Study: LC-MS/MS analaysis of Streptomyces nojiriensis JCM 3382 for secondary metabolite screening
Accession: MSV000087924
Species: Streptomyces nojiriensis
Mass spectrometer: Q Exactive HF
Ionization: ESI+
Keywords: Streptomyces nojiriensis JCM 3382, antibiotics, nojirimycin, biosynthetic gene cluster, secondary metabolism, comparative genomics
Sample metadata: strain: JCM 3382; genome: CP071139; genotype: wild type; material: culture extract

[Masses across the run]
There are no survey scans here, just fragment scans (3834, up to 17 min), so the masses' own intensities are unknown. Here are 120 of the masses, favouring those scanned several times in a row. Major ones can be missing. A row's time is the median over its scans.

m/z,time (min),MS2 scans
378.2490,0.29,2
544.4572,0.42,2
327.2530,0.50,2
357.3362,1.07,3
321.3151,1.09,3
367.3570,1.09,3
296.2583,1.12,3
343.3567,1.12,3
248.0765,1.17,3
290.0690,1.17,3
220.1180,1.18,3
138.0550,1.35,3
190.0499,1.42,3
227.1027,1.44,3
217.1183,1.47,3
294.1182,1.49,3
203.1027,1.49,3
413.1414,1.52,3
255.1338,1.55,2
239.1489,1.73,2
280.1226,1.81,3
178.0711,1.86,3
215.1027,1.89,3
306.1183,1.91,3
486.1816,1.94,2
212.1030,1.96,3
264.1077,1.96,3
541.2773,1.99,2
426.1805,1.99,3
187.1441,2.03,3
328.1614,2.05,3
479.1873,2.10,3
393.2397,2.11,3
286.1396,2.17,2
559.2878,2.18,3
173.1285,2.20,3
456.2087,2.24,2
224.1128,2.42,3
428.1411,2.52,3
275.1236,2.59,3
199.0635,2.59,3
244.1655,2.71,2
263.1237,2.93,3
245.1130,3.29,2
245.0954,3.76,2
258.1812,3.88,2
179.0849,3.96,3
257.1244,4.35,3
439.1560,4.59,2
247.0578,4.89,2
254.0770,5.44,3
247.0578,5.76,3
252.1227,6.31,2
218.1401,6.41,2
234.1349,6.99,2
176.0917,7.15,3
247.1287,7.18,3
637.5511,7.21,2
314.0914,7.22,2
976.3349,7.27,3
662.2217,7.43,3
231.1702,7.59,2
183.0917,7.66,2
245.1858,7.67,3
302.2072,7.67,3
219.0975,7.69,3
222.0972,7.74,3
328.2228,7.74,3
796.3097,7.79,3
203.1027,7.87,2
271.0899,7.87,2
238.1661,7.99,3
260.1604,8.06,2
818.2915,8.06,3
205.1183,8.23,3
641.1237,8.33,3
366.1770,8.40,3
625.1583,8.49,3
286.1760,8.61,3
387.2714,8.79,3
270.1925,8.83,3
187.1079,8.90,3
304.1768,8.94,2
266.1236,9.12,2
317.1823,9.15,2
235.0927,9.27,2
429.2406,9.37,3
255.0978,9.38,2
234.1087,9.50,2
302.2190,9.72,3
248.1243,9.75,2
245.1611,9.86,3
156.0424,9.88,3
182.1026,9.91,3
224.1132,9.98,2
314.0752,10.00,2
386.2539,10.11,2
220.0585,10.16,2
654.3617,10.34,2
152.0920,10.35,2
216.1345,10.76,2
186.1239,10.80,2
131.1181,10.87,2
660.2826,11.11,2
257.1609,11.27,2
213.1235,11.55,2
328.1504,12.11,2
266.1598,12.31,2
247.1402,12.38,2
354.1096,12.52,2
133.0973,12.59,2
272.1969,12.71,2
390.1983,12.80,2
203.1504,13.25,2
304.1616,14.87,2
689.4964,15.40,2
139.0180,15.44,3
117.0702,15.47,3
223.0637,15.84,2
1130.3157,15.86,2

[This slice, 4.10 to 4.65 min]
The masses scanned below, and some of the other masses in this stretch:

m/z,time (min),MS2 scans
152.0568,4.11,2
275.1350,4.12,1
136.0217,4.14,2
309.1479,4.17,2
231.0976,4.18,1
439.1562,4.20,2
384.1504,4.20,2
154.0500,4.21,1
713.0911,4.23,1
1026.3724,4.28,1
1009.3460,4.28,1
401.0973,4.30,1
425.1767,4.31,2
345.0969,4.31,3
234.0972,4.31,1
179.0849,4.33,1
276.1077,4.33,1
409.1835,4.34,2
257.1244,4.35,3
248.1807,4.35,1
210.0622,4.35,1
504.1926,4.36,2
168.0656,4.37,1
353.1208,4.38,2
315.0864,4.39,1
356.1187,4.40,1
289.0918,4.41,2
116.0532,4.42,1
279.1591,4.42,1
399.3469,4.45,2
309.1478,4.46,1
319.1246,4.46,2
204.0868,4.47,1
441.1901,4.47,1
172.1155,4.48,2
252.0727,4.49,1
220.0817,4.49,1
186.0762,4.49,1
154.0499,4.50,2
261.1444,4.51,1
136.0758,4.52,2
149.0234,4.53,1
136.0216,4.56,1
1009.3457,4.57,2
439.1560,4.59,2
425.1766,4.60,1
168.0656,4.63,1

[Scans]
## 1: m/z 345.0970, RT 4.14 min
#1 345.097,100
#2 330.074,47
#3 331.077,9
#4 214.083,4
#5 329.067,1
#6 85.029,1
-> Likely Eupatilin, COc1ccc(-c2cc(=O)c3c(O)c(OC)c(O)cc3o2)cc1OC or a close isomer (C18H16O7, [M+H]+). Class: Flavonoids.
Structure candidates for C18H16O7 [M+H]+, most likely first:
25% Eupatilin, COc1ccc(-c2cc(=O)c3c(O)c(OC)c(O)cc3o2)cc1OC
4% Cirsilineol, COc1cc(-c2cc(=O)c3c(O)c(OC)c(OC)cc3o2)ccc1O
71% none of these

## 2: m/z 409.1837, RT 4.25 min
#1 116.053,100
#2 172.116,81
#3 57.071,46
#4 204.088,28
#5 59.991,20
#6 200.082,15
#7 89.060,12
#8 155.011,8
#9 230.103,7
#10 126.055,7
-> Low-mass fragments fit 126.055 C6H8NO2+, 89.060 C4H9O2+.

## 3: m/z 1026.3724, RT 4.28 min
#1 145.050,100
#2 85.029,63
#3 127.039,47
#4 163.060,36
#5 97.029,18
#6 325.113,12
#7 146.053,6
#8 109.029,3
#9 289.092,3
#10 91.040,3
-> Low-mass fragments fit 145.050 C6H9O4+, 127.039 C6H7O3+, 97.029 C5H5O2+, 85.029 C4H5O2+.

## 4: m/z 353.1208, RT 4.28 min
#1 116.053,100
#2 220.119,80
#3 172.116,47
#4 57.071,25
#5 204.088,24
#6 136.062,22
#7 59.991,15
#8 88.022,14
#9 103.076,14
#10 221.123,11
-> Low-mass fragments fit 136.062 C5H6N5+, 103.076 C5H11O2+.

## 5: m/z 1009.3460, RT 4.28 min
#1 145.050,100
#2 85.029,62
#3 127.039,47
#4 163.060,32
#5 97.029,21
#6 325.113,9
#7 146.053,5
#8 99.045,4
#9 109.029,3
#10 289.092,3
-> Low-mass fragments fit 163.060 C6H11O5+, 145.050 C6H9O4+, 127.039 C6H7O3+, 97.029 C5H5O2+, 85.029 C4H5O2+.

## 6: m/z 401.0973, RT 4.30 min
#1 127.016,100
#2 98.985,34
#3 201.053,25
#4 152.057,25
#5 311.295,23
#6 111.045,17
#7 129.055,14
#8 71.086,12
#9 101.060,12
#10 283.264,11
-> Low-mass fragments fit 129.055 C6H9O3+, 111.045 C6H7O2+, 101.060 C5H9O2+.

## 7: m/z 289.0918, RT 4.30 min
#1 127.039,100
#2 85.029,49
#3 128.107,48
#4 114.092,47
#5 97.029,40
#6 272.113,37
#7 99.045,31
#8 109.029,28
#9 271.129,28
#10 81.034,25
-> Neutral losses: C6H10O5 to 127.039, C6H12O6 to 109.029. Low-mass fragments fit 127.039 C6H7O3+, 114.092 C6H12NO+, 99.045 C5H7O2+, 97.029 C5H5O2+, 85.029 C4H5O2+.

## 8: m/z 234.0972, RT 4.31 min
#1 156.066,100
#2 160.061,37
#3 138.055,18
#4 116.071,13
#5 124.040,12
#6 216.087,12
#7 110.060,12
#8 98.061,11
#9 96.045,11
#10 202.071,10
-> C9H16NO6+; most likely C9H15NO6 as [M+H]+. No structure assigned.

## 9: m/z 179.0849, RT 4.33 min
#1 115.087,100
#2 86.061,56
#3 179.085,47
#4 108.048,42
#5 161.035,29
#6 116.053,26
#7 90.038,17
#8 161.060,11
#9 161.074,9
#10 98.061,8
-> C6H15N2O2S+; most likely C6H14N2O2S as [M+H]+. No structure assigned.
Structure candidates for C6H14N2O2S [M+H]+, most likely first:
19% 3-amino-N-(2-methylsulfinylethyl)propanamide, C[S+]([O-])CCNC(=O)CCN (in silico)
81% none of these

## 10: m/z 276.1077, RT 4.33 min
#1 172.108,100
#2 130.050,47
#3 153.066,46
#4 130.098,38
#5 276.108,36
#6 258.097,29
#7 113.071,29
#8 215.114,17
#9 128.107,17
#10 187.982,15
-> Neutral losses: H2O to 258.097, C6H10O4 to 130.050. Tentative composition C11H18NO7+. The call may need more than this one scan.

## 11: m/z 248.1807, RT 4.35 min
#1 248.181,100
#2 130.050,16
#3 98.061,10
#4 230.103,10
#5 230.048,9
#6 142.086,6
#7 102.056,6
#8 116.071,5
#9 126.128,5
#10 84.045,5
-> Low-mass fragments fit 126.128 C8H16N+.

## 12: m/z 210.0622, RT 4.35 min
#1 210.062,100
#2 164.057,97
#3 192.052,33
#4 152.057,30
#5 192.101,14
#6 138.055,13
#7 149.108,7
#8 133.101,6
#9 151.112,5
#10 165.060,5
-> Neutral losses: H2O to 192.052, CH2O2 to 164.057. Fragment formulas: 192.052 C7H6N5O2+, 164.057 C6H6N5O+, 152.057 C5H6N5O+. C7H8N5O3+; most likely C7H7N5O3 as [M+H]+. No structure assigned.

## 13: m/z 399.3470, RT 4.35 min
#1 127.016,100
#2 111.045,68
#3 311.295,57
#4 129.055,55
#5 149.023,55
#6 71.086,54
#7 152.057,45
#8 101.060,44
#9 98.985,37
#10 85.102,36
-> C24H47O4+; most likely C24H46O4 as [M+H]+. No structure assigned. Class: Fatty Acyls.
Structure candidates for C24H46O4 [M+H]+, most likely first:
8% Dilauroyl peroxide, CCCCCCCCCCCC(=O)OOC(=O)CCCCCCCCCCC
5% bis(7-methyloctyl) hexanedioate, CC(C)CCCCCCOC(=O)CCCCC(=O)OCCCCCCC(C)C
3% dinonyl hexanedioate, CCCCCCCCCOC(=O)CCCCC(=O)OCCCCCCCCC
84% none of these

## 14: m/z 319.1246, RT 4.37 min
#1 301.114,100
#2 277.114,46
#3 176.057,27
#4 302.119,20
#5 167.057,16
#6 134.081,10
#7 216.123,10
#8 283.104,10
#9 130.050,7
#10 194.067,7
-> Neutral losses: H2O to 301.114, C2H2O to 277.114. Fragments: 301.114 C11H17N4O6+, 277.114 C9H17N4O6+, 167.057 C6H7N4O2+. C11H19N4O7+; most likely C11H18N4O7 as [M+H]+. No structure assigned.
Structure candidates for C11H18N4O7 [M+H]+, most likely first:
11% CC(=O)Nc1c(NCC(O)C(O)C(O)CO)[nH]c(=O)[nH]c1=O (in silico)
89% none of these

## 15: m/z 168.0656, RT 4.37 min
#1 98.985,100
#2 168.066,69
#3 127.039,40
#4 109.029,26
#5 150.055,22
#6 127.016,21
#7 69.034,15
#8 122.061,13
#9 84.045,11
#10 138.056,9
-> Neutral losses: H2O to 150.055, CH2O2 to 122.061. Fragments: 150.055 C8H8NO2+, 127.039 C6H7O3+, 109.029 C6H5O2+. The ion is C8H10NO3+.

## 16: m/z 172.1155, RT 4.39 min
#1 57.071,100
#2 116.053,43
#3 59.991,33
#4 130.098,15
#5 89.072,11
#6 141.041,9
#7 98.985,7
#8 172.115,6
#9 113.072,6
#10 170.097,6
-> Neutral losses: C4H8 to 116.053. Tentative composition C9H18NS+. The call may need more than this one scan.
Structure candidates for C9H17NS [M+H]+, most likely first:
11% CC(C)CCCCCN=C=S (in silico)
7% 1-isothiocyanato-2,4,4-trimethylpentane, CC(CN=C=S)CC(C)(C)C
5% 2-isothiocyanato-2,4,4-trimethylpentane, CC(C)(C)CC(C)(C)N=C=S
77% none of these

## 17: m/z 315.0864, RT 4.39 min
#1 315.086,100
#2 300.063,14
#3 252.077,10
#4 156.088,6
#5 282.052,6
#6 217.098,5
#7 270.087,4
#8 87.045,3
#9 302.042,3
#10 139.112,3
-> Unassigned.

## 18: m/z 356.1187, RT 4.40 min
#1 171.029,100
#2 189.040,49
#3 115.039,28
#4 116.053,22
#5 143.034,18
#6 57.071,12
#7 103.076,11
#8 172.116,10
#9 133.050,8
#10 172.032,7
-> C12H22NO11+; most likely C12H18O11 as [M+NH4]+. No structure assigned.

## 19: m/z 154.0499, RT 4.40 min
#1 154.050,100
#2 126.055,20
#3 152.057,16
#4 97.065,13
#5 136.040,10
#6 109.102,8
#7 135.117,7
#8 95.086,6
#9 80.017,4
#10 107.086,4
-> Neutral losses: H2O to 136.040, CO to 126.055. C7H8NO3+; most likely C7H7NO3 as [M+H]+. No structure assigned.

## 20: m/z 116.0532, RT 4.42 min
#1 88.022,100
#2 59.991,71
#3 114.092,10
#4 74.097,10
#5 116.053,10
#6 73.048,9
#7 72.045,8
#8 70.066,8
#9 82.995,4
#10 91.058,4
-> C5H10NS+; most likely C5H9NS as [M+H]+. No structure assigned.
Structure candidates for C5H9NS [M+H]+, most likely first:
29% Butyl isothiocyanate, CCCCN=C=S
7% butyl thiocyanate, CCCCSC#N
5% 2-isothiocyanatobutane, CCC(C)N=C=S
59% none of these

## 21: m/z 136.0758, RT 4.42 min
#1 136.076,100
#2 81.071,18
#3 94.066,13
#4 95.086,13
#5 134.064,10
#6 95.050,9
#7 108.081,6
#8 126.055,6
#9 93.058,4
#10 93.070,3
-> Assigned ions: 108.081 C7H10N+, 95.050 C6H7O+, 94.066 C6H8N+, 81.071 C6H9+. The ion is C8H10NO+.

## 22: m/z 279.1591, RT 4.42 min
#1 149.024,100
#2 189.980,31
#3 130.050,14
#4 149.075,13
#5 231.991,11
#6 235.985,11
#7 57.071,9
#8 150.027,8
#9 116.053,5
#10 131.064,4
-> C16H23O4+; most likely C16H22O4 as [M+H]+. No structure assigned. Class: Benzene and substituted derivatives.
Structure candidates for C16H22O4 [M+H]+, most likely first:
35% Dibutyl phthalate, CCCCOC(=O)c1ccccc1C(=O)OCCCC
5% Diisobutyl phthalate, CC(C)COC(=O)c1ccccc1C(=O)OCC(C)C
60% none of these

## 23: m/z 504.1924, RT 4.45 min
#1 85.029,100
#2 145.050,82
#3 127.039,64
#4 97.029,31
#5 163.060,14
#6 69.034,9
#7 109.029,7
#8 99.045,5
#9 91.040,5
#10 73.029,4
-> C18H34NO15+; most likely C18H30O15 as [M+NH4]+. No structure assigned. Class: Organooxygen compounds.

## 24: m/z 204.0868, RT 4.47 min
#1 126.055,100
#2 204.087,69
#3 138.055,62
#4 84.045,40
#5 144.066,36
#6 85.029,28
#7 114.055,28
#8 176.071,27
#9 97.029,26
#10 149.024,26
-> The ion is C8H14NO5+.

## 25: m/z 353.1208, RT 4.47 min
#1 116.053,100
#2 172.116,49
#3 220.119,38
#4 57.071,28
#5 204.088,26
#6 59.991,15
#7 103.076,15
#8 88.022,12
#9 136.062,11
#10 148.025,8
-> Low-mass fragments fit 136.062 C5H6N5+, 103.076 C5H11O2+.

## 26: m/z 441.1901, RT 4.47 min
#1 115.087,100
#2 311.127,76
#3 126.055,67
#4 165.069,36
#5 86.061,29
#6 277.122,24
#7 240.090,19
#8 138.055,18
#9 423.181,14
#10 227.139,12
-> Neutral losses: H2O to 423.181. Low-mass fragments fit 138.055 C7H8NO2+, 126.055 C6H8NO2+, 115.087 C5H11N2O+, 86.061 C4H8NO+. Candidate ion formulas, none certain: C17H33N2O9S+, score 0.24.

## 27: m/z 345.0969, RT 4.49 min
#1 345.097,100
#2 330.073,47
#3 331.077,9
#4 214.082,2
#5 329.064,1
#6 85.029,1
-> Likely Eupatilin, COc1ccc(-c2cc(=O)c3c(O)c(OC)c(O)cc3o2)cc1OC or a close isomer (C18H16O7, [M+H]+). Class: Flavonoids.
Structure candidates for C18H16O7 [M+H]+, most likely first:
25% Eupatilin, COc1ccc(-c2cc(=O)c3c(O)c(OC)c(O)cc3o2)cc1OC
4% Cirsilineol, COc1cc(-c2cc(=O)c3c(O)c(OC)c(OC)cc3o2)ccc1O
71% none of these

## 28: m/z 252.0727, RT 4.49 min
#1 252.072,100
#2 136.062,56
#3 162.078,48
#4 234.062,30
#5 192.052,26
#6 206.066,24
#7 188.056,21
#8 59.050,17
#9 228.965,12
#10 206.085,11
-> Neutral losses: H2O to 234.062, C2H4O2 to 192.052, CH2O2 + H2O to 188.056. Low-mass fragments fit 162.078 C7H8N5+, 136.062 C5H6N5+.

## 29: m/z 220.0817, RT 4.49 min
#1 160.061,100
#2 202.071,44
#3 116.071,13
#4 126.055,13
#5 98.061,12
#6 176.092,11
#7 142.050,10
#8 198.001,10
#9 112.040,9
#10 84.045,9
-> Neutral losses: H2O to 202.071, CO2 to 176.092, C2H4O2 to 160.061. C8H14NO6+; most likely C8H13NO6 as [M+H]+. No structure assigned.
Structure candidates for C8H13NO6 [M+H]+, most likely first:
18% CC(=O)NC1C(=O)OC(CO)C(O)C1O
82% none of these

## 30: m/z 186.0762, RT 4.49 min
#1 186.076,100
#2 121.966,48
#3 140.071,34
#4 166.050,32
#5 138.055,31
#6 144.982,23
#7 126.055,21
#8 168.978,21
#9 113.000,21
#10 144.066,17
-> Neutral losses: C2H2O to 144.066, CH2O2 to 140.071, C2H4O2 to 126.055. Assigned ions: 144.066 C6H10NO3+, 140.071 C7H10NO2+, 138.055 C7H8NO2+, 126.055 C6H8NO2+. The ion is C8H12NO4+.

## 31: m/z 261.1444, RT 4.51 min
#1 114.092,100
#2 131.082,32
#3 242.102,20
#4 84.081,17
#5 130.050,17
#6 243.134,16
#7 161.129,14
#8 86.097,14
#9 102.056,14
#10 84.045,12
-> Neutral losses: H2O to 243.134. Assigned product ions: 131.082 C5H11N2O2+, 114.092 C6H12NO+, 84.081 C5H10N+. Tentatively CC(=O)NCCCCNC(CCC(=O)O)C(=O)O (C11H20N2O5, [M+H]+). Class: Carboxylic acids and derivatives.
Structure candidates for C11H20N2O5 [M+H]+, most likely first:
52% CC(=O)NCCCCNC(CCC(=O)O)C(=O)O
13% 2-(6-acetamidohexanoylamino)-3-hydroxypropanoic acid, CC(=O)NCCCCCC(=O)NC(CO)C(=O)O
3% 2-(6-aminohexanoylamino)pentanedioic acid, NCCCCCC(=O)NC(CCC(=O)O)C(=O)O
32% none of these

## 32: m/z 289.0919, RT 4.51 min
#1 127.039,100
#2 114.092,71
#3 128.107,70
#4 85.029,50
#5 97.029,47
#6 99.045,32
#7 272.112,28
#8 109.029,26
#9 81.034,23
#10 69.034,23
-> Neutral losses: C6H10O5 to 127.039, C6H12O6 to 109.029. Low-mass fragments fit 127.039 C6H7O3+, 114.092 C6H12NO+, 109.029 C6H5O2+, 99.045 C5H7O2+, 97.029 C5H5O2+.

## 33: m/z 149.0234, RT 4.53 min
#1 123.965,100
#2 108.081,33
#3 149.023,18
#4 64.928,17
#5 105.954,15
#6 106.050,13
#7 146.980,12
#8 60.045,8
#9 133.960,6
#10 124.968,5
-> Tentative composition C8H5O3+. May be an in-source fragment. Much of the strong signal is not assigned to this ion.

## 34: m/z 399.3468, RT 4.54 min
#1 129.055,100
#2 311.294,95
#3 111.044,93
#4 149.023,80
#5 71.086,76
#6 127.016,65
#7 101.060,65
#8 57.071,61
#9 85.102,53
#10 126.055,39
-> C24H47O4+; most likely C24H46O4 as [M+H]+. No structure assigned. Class: Fatty Acyls.

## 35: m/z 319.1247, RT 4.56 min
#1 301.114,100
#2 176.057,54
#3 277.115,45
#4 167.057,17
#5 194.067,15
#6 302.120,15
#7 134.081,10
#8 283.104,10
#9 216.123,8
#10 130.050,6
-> Neutral losses: H2O to 301.114, C2H2O to 277.115. Peaks explained: 301.114 C11H17N4O6+, 277.115 C9H17N4O6+, 194.067 C6H12NO6+, 167.057 C6H7N4O2+. C11H19N4O7+; most likely C11H18N4O7 as [M+H]+. No structure assigned.
Structure candidates for C11H18N4O7 [M+H]+, most likely first:
11% CC(=O)Nc1c(NCC(O)C(O)C(O)CO)[nH]c(=O)[nH]c1=O (in silico)
89% none of these

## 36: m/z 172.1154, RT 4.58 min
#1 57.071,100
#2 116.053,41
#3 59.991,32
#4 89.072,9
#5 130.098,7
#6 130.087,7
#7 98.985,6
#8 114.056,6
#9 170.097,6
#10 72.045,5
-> Neutral losses: C4H8 to 116.053. Tentative composition C9H18NS+. The call may need more than this one scan.
Structure candidates for C9H17NS [M+H]+, most likely first:
11% CC(C)CCCCCN=C=S (in silico)
7% 1-isothiocyanato-2,4,4-trimethylpentane, CC(CN=C=S)CC(C)(C)C
5% 2-isothiocyanato-2,4,4-trimethylpentane, CC(C)(C)CC(C)(C)N=C=S
77% none of these

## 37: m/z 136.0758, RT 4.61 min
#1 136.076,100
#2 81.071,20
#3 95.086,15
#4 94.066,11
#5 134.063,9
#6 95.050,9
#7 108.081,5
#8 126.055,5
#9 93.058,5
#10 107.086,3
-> The ion is C8H10NO+.

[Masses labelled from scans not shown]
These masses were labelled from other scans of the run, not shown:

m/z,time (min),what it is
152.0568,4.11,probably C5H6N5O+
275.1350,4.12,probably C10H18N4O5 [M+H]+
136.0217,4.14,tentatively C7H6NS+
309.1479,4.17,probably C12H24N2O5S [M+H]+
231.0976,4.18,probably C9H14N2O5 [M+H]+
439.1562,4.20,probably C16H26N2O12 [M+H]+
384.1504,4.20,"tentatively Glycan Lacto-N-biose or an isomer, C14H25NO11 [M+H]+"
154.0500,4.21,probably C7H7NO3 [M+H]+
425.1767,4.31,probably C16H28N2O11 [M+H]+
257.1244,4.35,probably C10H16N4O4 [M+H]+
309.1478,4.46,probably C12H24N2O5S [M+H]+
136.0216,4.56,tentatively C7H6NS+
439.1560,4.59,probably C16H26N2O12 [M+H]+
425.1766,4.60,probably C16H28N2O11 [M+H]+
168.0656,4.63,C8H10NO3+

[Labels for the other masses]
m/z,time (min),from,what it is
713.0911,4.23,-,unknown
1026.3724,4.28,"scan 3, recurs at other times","unknown (perhaps background, or a peak's tail)"
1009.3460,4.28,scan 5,unknown
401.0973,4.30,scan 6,unknown
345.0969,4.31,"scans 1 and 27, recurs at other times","likely Eupatilin or an isomer, C18H16O7 [M+H]+ (perhaps background, or a peak's tail)"
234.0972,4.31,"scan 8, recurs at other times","probably C9H15NO6 [M+H]+ (perhaps background, or a peak's tail)"
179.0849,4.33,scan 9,probably C6H14N2O2S [M+H]+
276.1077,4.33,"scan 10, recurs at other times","tentatively C11H18NO7+ (perhaps background, or a peak's tail)"
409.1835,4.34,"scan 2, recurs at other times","unknown (perhaps background, or a peak's tail)"
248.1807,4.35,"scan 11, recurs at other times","unknown (perhaps background, or a peak's tail)"
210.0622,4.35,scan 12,probably C7H7N5O3 [M+H]+
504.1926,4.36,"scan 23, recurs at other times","probably C18H30O15 [M+NH4]+ (perhaps background, or a peak's tail)"
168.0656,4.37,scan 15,C8H10NO3+
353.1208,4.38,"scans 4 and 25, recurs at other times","unknown (perhaps background, or a peak's tail)"
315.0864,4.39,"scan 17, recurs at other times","unknown (perhaps background, or a peak's tail)"
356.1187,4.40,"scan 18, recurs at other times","probably C12H18O11 [M+NH4]+ (perhaps background, or a peak's tail)"
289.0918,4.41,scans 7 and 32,unknown
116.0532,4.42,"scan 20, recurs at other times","probably C5H9NS [M+H]+ (perhaps background, or a peak's tail)"
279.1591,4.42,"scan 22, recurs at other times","probably C16H22O4 [M+H]+ (perhaps background, or a peak's tail)"
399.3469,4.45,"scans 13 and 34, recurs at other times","probably C24H46O4 [M+H]+ (perhaps background, or a peak's tail)"
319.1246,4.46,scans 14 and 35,probably C11H18N4O7 [M+H]+
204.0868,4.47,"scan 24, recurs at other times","C8H14NO5+ (perhaps background, or a peak's tail)"
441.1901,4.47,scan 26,unknown
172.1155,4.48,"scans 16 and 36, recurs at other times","tentatively C9H18NS+ (perhaps background, or a peak's tail)"
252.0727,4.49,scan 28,unknown
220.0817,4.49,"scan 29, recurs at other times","probably C8H13NO6 [M+H]+ (perhaps background, or a peak's tail)"
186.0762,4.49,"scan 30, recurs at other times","probably C8H12NO4+ (perhaps background, or a peak's tail)"
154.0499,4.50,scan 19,probably C7H7NO3 [M+H]+
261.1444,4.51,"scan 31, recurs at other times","tentatively CC(=O)NCCCCNC(CCC(=O)O)C(=O)O, C11H20N2O5 [M+H]+ (perhaps background, or a peak's tail)"
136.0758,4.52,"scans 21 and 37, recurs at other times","C8H10NO+ (perhaps background, or a peak's tail)"
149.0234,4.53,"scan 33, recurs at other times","tentatively C8H5O3+ (the spectrum may be mixed) (perhaps background, or a peak's tail)"
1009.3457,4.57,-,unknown